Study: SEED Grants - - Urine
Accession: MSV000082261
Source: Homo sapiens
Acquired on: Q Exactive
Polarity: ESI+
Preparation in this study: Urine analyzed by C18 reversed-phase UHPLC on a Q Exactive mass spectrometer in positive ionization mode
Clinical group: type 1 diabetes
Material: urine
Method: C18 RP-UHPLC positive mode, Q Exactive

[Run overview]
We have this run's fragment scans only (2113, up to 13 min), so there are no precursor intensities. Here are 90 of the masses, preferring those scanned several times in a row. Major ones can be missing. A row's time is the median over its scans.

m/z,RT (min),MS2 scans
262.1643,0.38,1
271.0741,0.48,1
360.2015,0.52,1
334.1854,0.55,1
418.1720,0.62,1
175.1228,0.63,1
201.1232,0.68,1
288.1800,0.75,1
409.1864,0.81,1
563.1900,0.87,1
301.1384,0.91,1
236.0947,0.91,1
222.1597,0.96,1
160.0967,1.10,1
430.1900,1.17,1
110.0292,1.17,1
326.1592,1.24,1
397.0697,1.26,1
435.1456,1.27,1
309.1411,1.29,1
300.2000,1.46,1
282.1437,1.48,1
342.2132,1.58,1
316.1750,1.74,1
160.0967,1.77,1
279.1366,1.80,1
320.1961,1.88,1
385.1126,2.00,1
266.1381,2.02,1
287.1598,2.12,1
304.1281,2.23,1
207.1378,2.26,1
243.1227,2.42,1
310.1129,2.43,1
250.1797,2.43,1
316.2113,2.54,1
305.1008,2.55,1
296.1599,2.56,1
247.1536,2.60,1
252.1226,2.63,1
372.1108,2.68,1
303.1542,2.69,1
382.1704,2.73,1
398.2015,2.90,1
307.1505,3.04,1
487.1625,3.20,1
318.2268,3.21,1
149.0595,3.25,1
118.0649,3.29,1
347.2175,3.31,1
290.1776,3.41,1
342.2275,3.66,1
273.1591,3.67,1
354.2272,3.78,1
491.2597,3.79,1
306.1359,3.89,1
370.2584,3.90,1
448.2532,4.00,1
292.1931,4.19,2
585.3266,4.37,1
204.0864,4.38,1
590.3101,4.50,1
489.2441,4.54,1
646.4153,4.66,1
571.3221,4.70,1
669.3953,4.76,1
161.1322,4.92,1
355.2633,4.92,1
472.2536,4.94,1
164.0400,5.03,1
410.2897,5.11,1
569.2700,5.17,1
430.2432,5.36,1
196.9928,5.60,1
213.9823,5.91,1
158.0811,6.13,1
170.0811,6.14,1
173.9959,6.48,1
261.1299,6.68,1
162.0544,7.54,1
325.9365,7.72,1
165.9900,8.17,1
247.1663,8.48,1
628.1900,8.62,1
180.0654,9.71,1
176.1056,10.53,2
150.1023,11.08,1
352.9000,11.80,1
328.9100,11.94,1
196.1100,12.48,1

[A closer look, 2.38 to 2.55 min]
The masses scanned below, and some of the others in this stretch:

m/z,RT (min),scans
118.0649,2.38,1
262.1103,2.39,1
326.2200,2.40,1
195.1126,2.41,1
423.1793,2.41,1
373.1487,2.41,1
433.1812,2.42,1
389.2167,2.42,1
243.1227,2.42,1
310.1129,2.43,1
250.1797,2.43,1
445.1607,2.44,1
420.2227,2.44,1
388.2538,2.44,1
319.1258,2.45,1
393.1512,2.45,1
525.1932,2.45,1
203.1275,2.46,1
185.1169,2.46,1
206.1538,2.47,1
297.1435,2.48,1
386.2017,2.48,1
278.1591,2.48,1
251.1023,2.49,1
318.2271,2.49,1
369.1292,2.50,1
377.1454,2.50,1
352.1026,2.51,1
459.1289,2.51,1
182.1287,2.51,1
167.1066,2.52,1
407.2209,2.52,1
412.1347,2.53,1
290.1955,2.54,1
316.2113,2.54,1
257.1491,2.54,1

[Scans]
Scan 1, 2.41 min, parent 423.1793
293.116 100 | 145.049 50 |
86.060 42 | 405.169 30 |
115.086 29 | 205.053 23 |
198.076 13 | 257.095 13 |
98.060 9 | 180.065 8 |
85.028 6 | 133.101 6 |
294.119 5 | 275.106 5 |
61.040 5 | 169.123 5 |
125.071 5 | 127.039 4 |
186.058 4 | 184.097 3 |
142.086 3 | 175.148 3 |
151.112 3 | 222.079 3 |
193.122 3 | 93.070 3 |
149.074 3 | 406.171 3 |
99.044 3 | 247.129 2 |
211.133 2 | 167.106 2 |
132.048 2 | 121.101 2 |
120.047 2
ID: [M+H]+ of C17H30N2O8S; best candidate, uncertain: CC(C)(CO)C(O)C(=O)NCCC(=O)NCCSC(=O)CC(O)CCC(=O)O.
Ranked candidates for C17H30N2O8S [M+H]+: CC(C)(CO)C(O)C(=O)NCCC(=O)NCCSC(=O)CC(O)CCC(=O)O 0.66; not listed 0.34
Peak assignments: 85.028 = C4H5O2+; 86.060 = C4H8NO+; 98.060 = C5H8NO+; 115.086 = C5H11N2O+; 125.071 = C6H9N2O+; 127.039 = C6H7O3+; 133.101 = C10H13+; 145.049 = C6H9O4+; 169.123 = C10H17O2+; 180.065 = C9H10NO3+; 198.076 = C9H12NO4+; 205.053 = C8H13O4S+; 257.095 = C11H17N2O3S+; 275.106 = C11H19N2O4S+; 293.116 = C11H21N2O5S+; 405.169 = C17H29N2O7S+

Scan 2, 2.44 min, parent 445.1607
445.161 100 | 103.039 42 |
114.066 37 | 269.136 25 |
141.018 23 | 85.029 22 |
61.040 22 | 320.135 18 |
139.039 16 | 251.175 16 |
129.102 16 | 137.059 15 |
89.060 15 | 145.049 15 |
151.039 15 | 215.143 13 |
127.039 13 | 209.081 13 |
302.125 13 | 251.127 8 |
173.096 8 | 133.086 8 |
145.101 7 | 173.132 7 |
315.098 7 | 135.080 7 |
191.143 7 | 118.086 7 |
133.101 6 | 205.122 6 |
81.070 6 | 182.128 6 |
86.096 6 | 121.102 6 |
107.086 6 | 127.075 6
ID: Elutes with scan 1, and together they fit one molecule, C17H30N2O8S, as [M+H]+ there and [M+Na]+ here. [M+Na]+ of C17H30N2O8S; best candidate, uncertain: CC(C)(CO)C(O)C(=O)NCCC(=O)NCCSC(=O)CC(O)CCC(=O)O. Another ion of the same compound would help confirm this.
Peak assignments: 81.070 = C6H9+; 85.029 = C4H5O2+; 86.096 = C5H12N+; 89.060 = C4H9O2+; 103.039 = C4H7O3+; 107.086 = C8H11+; 118.086 = C5H12NO2+; 121.102 = C9H13+; 127.039 = C6H7O3+; 127.075 = C7H11O2+; 129.102 = C6H13N2O+; 133.086 = C6H13O3+; 133.101 = C10H13+; 135.080 = C9H11O+; 137.059 = C8H9O2+; 139.039 = C7H7O3+; 141.018 = C6H5O4+; 145.049 = C6H9O4+; 145.101 = C11H13+; 151.039 = C8H7O3+; 173.096 = C12H13O+; 173.132 = C13H17+; 191.143 = C13H19O+; 205.122 = C13H17O2+; 209.081 = C11H13O4+; 215.143 = C15H19O+; 251.127 = C14H19O4+; 251.175 = C14H23N2O2+; 269.136 = C12H22NaO5+; 315.098 = C11H20N2NaO5S+; 445.161 = precursor

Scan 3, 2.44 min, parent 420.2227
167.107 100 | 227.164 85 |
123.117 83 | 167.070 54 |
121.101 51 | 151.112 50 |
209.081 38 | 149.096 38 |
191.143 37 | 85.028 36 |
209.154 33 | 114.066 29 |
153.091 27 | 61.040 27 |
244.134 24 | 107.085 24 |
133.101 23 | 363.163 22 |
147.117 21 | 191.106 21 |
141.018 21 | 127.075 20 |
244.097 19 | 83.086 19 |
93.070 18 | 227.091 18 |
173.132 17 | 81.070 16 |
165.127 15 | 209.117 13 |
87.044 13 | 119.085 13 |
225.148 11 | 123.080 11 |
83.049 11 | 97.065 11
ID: Likely formula C19H30O9 ([M+NH4]+, ion C19H34NO9+).
Peak assignments: 81.070 = C6H9+; 83.049 = C5H7O+; 83.086 = C6H11+; 85.028 = C4H5O2+; 87.044 = C4H7O2+; 93.070 = C7H9+; 97.065 = C6H9O+; 107.085 = C8H11+; 119.085 = C9H11+; 121.101 = C9H13+; 123.080 = C8H11O+; 123.117 = C9H15+; 127.075 = C7H11O2+; 133.101 = C10H13+; 141.018 = C6H5O4+; 147.117 = C11H15+; 149.096 = C10H13O+; 151.112 = C10H15O+; 153.091 = C9H13O2+; 165.127 = C11H17O+; 167.070 = C9H11O3+; 167.107 = C10H15O2+; 173.132 = C13H17+; 191.106 = C12H15O2+; 191.143 = C13H19O+; 209.081 = C11H13O4+; 209.117 = C12H17O3+; 209.154 = C13H21O2+; 225.148 = C13H21O3+; 227.091 = C11H15O5+; 227.164 = C13H23O3+

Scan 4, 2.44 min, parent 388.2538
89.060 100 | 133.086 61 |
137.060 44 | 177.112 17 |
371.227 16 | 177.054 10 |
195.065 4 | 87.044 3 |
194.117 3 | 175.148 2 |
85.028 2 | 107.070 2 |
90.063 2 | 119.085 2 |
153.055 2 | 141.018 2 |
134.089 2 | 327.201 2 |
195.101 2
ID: Likely Octaethylene glycol, OCCOCCOCCOCCOCCOCCOCCOCCO (C16H34O9, [M+NH4]+). Class: Organooxygen compounds.
Ranked candidates for C16H34O9 [M+NH4]+: Octaethylene glycol, OCCOCCOCCOCCOCCOCCOCCOCCO 0.89; not listed 0.11
Peak assignments: 89.060 = C4H9O2+; 133.086 = C6H13O3+; 137.060 = C8H9O2+; 177.054 = C10H9O3+; 177.112 = C8H17O4+; 371.227 = C16H35O9+

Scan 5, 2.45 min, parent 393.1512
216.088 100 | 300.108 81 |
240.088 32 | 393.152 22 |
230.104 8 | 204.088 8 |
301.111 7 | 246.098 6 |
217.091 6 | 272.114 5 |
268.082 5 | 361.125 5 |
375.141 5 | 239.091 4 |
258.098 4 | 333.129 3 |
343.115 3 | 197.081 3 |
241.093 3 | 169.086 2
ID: [M+H]+ of C16H20N6O6; best candidate, uncertain: COC(=O)NC(C(=O)OC)C(O)Cc1c(C)nc2n(C)c3nc[nH]c3c(=O)n12. Class: Carboxylic acids and derivatives.
Ranked candidates for C16H20N6O6 [M+H]+: COC(=O)NC(C(=O)OC)C(O)Cc1c(C)nc2n(C)c3nc[nH]c3c(=O)n12 0.67; COC(=O)NC(CC(O)c1c(C)nc2n(C)c3nc[nH]c3c(=O)n12)C(=O)OC (in silico) 0.03; not listed 0.30
Peak assignments: 204.088 = C9H10N5O+; 216.088 = C10H10N5O+; 230.104 = C11H12N5O+; 240.088 = C12H10N5O+; 300.108 = C14H14N5O3+; 361.125 = C15H17N6O5+; 375.141 = C16H19N6O5+; 393.152 = precursor

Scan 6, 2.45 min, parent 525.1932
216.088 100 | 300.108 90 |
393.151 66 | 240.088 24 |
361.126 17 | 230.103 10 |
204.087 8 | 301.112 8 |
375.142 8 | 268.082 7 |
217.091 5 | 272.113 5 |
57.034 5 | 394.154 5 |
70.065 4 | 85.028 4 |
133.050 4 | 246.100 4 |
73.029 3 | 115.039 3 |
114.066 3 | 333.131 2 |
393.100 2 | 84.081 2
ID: [M+H]+ of C21H28N6O10; best candidate, uncertain: COC(=O)NC(C(=O)OC)C(O)Cc1c(C)nc2n(C)c3c(ncn3C3OC(CO)C(O)C3O)c(=O)n12. Class: Purine nucleosides.
Ranked candidates for C21H28N6O10 [M+H]+: COC(=O)NC(C(=O)OC)C(O)Cc1c(C)nc2n(C)c3c(ncn3C3OC(CO)C(O)C3O)c(=O)n12 0.59; not listed 0.41
Peak assignments: 57.034 = C3H5O+; 70.065 = C4H8N+; 85.028 = C4H5O2+; 133.050 = C5H9O4+; 216.088 = C10H10N5O+; 240.088 = C12H10N5O+; 361.126 = C15H17N6O5+; 375.142 = C16H19N6O5+; 393.151 = C16H21N6O6+

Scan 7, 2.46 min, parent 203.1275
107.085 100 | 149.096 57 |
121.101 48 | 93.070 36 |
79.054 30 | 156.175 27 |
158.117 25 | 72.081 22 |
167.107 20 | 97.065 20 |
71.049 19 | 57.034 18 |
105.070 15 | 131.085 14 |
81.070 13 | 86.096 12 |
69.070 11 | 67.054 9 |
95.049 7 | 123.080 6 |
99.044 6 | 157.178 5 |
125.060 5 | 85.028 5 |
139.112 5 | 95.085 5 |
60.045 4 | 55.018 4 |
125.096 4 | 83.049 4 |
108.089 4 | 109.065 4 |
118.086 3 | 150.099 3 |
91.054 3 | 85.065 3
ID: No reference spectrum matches. No formula scored well. Precursor loses 2 H2O to 167.107, 3 H2O to 149.096. By mass alone: 158.117 C8H16NO2+, 99.044 C5H7O2+, 97.065 C6H9O+, 86.096 C5H12N+, 81.070 C6H9+, 72.081 C4H10N+, 71.049 C4H7O+, 69.070 C5H9+, 67.054 C5H7+, 57.034 C3H5O+.

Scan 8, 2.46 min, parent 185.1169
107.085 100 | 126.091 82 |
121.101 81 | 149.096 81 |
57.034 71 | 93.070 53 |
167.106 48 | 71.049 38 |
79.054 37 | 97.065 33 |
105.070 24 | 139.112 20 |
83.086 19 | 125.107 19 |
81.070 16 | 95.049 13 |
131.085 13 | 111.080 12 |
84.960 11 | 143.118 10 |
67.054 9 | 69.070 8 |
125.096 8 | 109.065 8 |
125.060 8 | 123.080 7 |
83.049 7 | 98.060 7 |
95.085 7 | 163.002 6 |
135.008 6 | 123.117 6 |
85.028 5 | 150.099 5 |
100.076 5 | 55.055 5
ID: Likely formula C10H16O3 ([M+H]+, ion C10H17O3+).
Peak assignments: 55.055 = C4H7+; 57.034 = C3H5O+; 67.054 = C5H7+; 69.070 = C5H9+; 71.049 = C4H7O+; 79.054 = C6H7+; 81.070 = C6H9+; 83.049 = C5H7O+; 83.086 = C6H11+; 85.028 = C4H5O2+; 93.070 = C7H9+; 95.049 = C6H7O+; 95.085 = C7H11+; 97.065 = C6H9O+; 105.070 = C8H9+; 107.085 = C8H11+; 109.065 = C7H9O+; 111.080 = C7H11O+; 121.101 = C9H13+; 123.080 = C8H11O+; 123.117 = C9H15+; 125.060 = C7H9O2+; 125.096 = C8H13O+; 131.085 = C10H11+; 139.112 = C9H15O+; 149.096 = C10H13O+; 167.106 = C10H15O2+

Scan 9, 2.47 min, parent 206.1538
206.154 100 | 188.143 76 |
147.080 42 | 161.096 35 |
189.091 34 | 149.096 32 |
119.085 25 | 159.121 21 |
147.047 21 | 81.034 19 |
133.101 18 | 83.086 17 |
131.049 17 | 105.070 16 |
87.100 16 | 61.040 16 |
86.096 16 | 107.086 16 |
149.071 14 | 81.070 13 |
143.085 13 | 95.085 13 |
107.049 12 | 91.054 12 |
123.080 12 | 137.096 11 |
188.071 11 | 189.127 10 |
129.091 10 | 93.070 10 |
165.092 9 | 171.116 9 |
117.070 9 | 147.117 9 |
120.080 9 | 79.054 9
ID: The ion is C13H20NO+.
Peak assignments: 79.054 = C6H7+; 81.034 = C5H5O+; 81.070 = C6H9+; 83.086 = C6H11+; 86.096 = C5H12N+; 91.054 = C7H7+; 93.070 = C7H9+; 95.085 = C7H11+; 105.070 = C8H9+; 107.049 = C7H7O+; 107.086 = C8H11+; 117.070 = C9H9+; 119.085 = C9H11+; 120.080 = C8H10N+; 123.080 = C8H11O+; 133.101 = C10H13+; 137.096 = C9H13O+; 143.085 = C11H11+; 147.080 = C10H11O+; 147.117 = C11H15+; 149.096 = C10H13O+; 161.096 = C11H13O+; 171.116 = C13H15+; 188.143 = C13H18N+; 189.127 = C13H17O+; 206.154 = precursor

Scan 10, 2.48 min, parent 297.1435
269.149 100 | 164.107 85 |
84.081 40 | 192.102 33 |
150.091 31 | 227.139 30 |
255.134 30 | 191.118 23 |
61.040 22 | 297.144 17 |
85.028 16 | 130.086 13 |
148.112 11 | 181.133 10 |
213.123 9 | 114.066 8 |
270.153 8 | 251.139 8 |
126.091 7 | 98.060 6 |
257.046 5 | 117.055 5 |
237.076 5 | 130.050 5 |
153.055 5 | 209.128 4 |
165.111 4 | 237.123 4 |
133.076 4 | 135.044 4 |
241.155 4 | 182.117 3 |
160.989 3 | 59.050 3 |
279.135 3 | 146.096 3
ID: Tentative composition C14H21N2O5+. A better scan would help confirm this.
Peak assignments: 84.081 = C5H10N+; 85.028 = C4H5O2+; 98.060 = C5H8NO+; 117.055 = C5H9O3+; 126.091 = C7H12NO+; 130.050 = C5H8NO3+; 130.086 = C6H12NO2+; 148.112 = C10H14N+; 150.091 = C9H12NO+; 153.055 = C8H9O3+; 164.107 = C10H14NO+; 181.133 = C10H17N2O+; 191.118 = C11H15N2O+; 192.102 = C11H14NO2+; 209.128 = C11H17N2O2+; 213.123 = C10H17N2O3+; 227.139 = C11H19N2O3+; 237.076 = C12H13O5+; 237.123 = C12H17N2O3+; 251.139 = C13H19N2O3+; 255.134 = C12H19N2O4+; 269.149 = C13H21N2O4+; 297.144 = precursor

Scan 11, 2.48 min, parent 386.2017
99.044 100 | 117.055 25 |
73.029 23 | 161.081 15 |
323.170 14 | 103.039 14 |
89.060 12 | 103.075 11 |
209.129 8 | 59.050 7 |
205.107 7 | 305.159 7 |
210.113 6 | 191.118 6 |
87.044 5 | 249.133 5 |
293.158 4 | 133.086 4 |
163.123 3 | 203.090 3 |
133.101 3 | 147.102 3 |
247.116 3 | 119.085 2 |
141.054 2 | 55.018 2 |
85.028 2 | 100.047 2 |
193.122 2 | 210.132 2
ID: Likely formula C15H28O10 ([M+NH4]+, ion C15H32NO10+). Class: Carboxylic acids and derivatives.
Peak assignments: 59.050 = C3H7O+; 73.029 = C3H5O2+; 87.044 = C4H7O2+; 89.060 = C4H9O2+; 99.044 = C5H7O2+; 103.039 = C4H7O3+; 103.075 = C5H11O2+; 117.055 = C5H9O3+; 161.081 = C7H13O4+; 205.107 = C9H17O5+; 210.113 = C11H16NO3+; 249.133 = C11H21O6+; 305.159 = C14H25O7+; 323.170 = C14H27O8+

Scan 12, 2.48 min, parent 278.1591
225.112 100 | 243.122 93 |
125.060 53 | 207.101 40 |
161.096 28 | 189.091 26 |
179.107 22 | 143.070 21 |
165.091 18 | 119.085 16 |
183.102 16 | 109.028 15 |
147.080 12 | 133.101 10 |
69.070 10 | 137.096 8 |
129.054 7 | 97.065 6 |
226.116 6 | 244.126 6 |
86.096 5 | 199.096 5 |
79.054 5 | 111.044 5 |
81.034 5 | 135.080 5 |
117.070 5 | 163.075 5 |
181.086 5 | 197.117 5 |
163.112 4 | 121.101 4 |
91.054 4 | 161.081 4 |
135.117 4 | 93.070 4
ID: Likely formula C12H20O6 ([M+NH4]+, ion C12H24NO6+).
Peak assignments: 69.070 = C5H9+; 79.054 = C6H7+; 81.034 = C5H5O+; 91.054 = C7H7+; 97.065 = C6H9O+; 109.028 = C6H5O2+; 111.044 = C6H7O2+; 117.070 = C9H9+; 119.085 = C9H11+; 121.101 = C9H13+; 125.060 = C7H9O2+; 129.054 = C6H9O3+; 133.101 = C10H13+; 135.080 = C9H11O+; 137.096 = C9H13O+; 143.070 = C7H11O3+; 147.080 = C10H11O+; 161.096 = C11H13O+; 163.075 = C10H11O2+; 163.112 = C11H15O+; 165.091 = C10H13O2+; 179.107 = C11H15O2+; 181.086 = C10H13O3+; 183.102 = C10H15O3+; 189.091 = C12H13O2+; 197.117 = C11H17O3+; 199.096 = C10H15O4+; 207.101 = C12H15O3+; 225.112 = C12H17O4+; 243.122 = C12H19O5+

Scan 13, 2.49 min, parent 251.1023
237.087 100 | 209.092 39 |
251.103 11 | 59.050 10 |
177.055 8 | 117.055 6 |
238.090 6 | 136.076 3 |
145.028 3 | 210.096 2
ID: Likely formula C12H14N2O4 ([M+H]+, ion C12H15N2O4+).
Peak assignments: 59.050 = C3H7O+; 117.055 = C5H9O3+; 177.055 = C10H9O3+; 209.092 = C10H13N2O3+; 237.087 = C11H13N2O4+; 251.103 = precursor

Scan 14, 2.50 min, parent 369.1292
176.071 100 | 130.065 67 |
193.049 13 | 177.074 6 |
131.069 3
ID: Likely formula C16H17NO8 ([M+NH4]+, ion C16H21N2O8+).
Ranked candidates for C16H17NO8 [M+NH4]+: O=C(O)Cc1cn(C2OC(C(=O)O)C(O)C(O)C2O)c2ccccc12 (in silico) 0.13; Indolylacetylglucuronide, O=C(Cc1c[nH]c2ccccc12)OC1OC(C(=O)O)C(O)C(O)C1O 0.05; not listed 0.82
Peak assignments: 130.065 = C9H8N+; 176.071 = C10H10NO2+; 193.049 = C10H9O4+

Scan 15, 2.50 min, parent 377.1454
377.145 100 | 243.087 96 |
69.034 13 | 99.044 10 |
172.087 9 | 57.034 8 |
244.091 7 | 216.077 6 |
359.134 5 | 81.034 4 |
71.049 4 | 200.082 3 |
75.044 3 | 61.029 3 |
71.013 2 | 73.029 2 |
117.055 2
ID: Putatively Riboflavin (C17H20N4O6, [M+H]+): Cc1cc2nc3c(=O)[nH]c(=O)nc-3n(CC(O)C(O)C(O)CO)c2cc1C. Compound class: Organoheterocyclic compounds > Pteridines and derivatives.
Peak assignments: 57.034 = C3H5O+; 61.029 = C2H5O2+; 69.034 = C4H5O+; 71.013 = C3H3O2+; 71.049 = C4H7O+; 73.029 = C3H5O2+; 75.044 = C3H7O2+; 81.034 = C5H5O+; 99.044 = C5H7O2+; 117.055 = C5H9O3+; 172.087 = C10H10N3+; 200.082 = C11H10N3O+; 216.077 = C11H10N3O2+; 243.087 = C12H11N4O2+; 359.134 = C17H19N4O5+; 377.145 = precursor

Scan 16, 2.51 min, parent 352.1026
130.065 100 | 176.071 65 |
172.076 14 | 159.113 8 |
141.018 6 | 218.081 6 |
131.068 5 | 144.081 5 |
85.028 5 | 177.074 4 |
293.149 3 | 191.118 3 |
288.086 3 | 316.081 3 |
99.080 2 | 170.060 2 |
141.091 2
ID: Elutes with scan 14, and together they fit one molecule, C16H17NO8, as [M+NH4]+ there and [M+H]+ here. The ion is then C16H18NO8+.
Ranked candidates for C16H17NO8 [M+H]+: O=C(O)Cc1cn(C2OC(C(=O)O)C(O)C(O)C2O)c2ccccc12 (in silico) 0.19; Indolylacetylglucuronide, O=C(Cc1c[nH]c2ccccc12)OC1OC(C(=O)O)C(O)C(O)C1O 0.04; not listed 0.77
Peak assignments: 85.028 = C4H5O2+; 130.065 = C9H8N+; 141.018 = C6H5O4+; 144.081 = C10H10N+; 172.076 = C11H10NO+; 176.071 = C10H10NO2+; 218.081 = C12H12NO3+

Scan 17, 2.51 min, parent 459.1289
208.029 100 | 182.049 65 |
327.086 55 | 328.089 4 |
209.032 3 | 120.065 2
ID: Likely CSc1nc(NC(=O)NC(C(=O)O)C(C)O)c2ncn(C3OC(CO)C(O)C3O)c2n1 (C16H22N6O8S, [M+H]+). Class: Purine nucleosides.
Ranked candidates for C16H22N6O8S [M+H]+: CSc1nc(NC(=O)NC(C(=O)O)C(C)O)c2ncn(C3OC(CO)C(O)C3O)c2n1 0.74; not listed 0.26
Peak assignments: 182.049 = C6H8N5S+; 208.029 = C7H6N5OS+; 327.086 = C11H15N6O4S+

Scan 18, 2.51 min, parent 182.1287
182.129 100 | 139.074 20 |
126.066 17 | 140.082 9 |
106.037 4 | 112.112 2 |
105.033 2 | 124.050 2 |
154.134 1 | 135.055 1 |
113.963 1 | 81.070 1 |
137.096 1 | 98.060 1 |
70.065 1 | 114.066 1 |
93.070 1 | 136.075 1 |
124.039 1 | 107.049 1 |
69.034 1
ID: Likely formula C9H15N3O ([M+H]+, ion C9H16N3O+).
Peak assignments: 112.112 = C7H14N+; 124.050 = C5H6N3O+; 126.066 = C5H8N3O+; 139.074 = C6H9N3O+•; 140.082 = C6H10N3O+; 154.134 = C8H16N3+; 182.129 = precursor

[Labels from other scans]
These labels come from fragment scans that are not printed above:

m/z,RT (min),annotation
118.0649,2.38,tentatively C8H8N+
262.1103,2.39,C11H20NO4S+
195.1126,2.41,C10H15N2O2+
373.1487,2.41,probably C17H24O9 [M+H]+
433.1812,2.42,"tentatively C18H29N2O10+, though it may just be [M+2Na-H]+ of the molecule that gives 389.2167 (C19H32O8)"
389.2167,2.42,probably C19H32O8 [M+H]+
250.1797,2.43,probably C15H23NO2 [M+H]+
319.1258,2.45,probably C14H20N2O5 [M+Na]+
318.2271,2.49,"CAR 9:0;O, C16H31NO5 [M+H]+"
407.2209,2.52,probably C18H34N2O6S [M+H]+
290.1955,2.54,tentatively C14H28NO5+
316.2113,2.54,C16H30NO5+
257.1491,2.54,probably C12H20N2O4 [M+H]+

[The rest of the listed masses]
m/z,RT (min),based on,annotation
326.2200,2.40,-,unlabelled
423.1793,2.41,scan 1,"tentatively CC(C)(CO)C(O)C(=O)NCCC(=O)NCCSC(=O)CC(O)CCC(=O)O, C17H30N2O8S [M+H]+"
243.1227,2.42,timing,probably [M+H-H2O]+ of the molecule that gives 278.1591 (C12H20O6)
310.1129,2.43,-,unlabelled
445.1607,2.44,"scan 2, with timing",probably [M+Na]+ of the molecule that gives 423.1793 (C17H30N2O8S)
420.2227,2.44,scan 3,probably C19H30O9 [M+NH4]+
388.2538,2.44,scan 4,"likely Octaethylene glycol, C16H34O9 [M+NH4]+, usually a lab contaminant"
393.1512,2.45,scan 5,"tentatively COC(=O)NC(C(=O)OC)C(O)Cc1c(C)nc2n(C)c3nc[nH]c3c(=O)n12, C16H20N6O6 [M+H]+"
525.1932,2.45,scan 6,"tentatively COC(=O)NC(C(=O)OC)C(O)Cc1c(C)nc2n(C)c3c(ncn3C3OC(CO)C(O)C3O)c(=O)n12, C21H28N6O10 [M+H]+"
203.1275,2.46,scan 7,unlabelled
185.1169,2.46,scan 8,probably C10H16O3 [M+H]+
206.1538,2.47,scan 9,C13H20NO+
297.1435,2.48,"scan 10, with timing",probably [M+H]+ of the molecule that gives 319.1258 (C14H20N2O5)
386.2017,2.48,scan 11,probably C15H28O10 [M+NH4]+
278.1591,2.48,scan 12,probably C12H20O6 [M+NH4]+
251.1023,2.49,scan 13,probably C12H14N2O4 [M+H]+
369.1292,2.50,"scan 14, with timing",probably [M+NH4]+ of the molecule that gives 352.1026 (C16H17NO8)
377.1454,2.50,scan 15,"putatively Riboflavin, C17H20N4O6 [M+H]+"
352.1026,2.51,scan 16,probably C16H17NO8 [M+H]+
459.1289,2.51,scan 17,"likely CSc1nc(NC(=O)NC(C(=O)O)C(C)O)c2ncn(C3OC(CO)C(O)C3O)c2n1, C16H22N6O8S [M+H]+"
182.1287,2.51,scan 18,probably C9H15N3O [M+H]+
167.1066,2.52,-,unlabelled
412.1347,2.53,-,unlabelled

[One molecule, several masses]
- At 2.41 min, 2 masses probably come from one molecule, tentatively CC(C)(CO)C(O)C(=O)NCCC(=O)NCCSC(=O)CC(O)CCC(=O)O (C17H30N2O8S): 423.1793 [M+H]+ and 445.1607 [M+Na]+.
- At 2.45 min, 2 masses probably come from one molecule, C14H20N2O5: 319.1258 [M+Na]+ and 297.1435 [M+H]+.
- At 2.48 min, 2 masses probably come from one molecule, C12H20O6: 278.1591 [M+NH4]+ and 243.1227 [M+H-H2O]+.
- At 2.51 min, 2 masses probably come from one molecule, C16H17NO8: 352.1026 [M+H]+ and 369.1292 [M+NH4]+.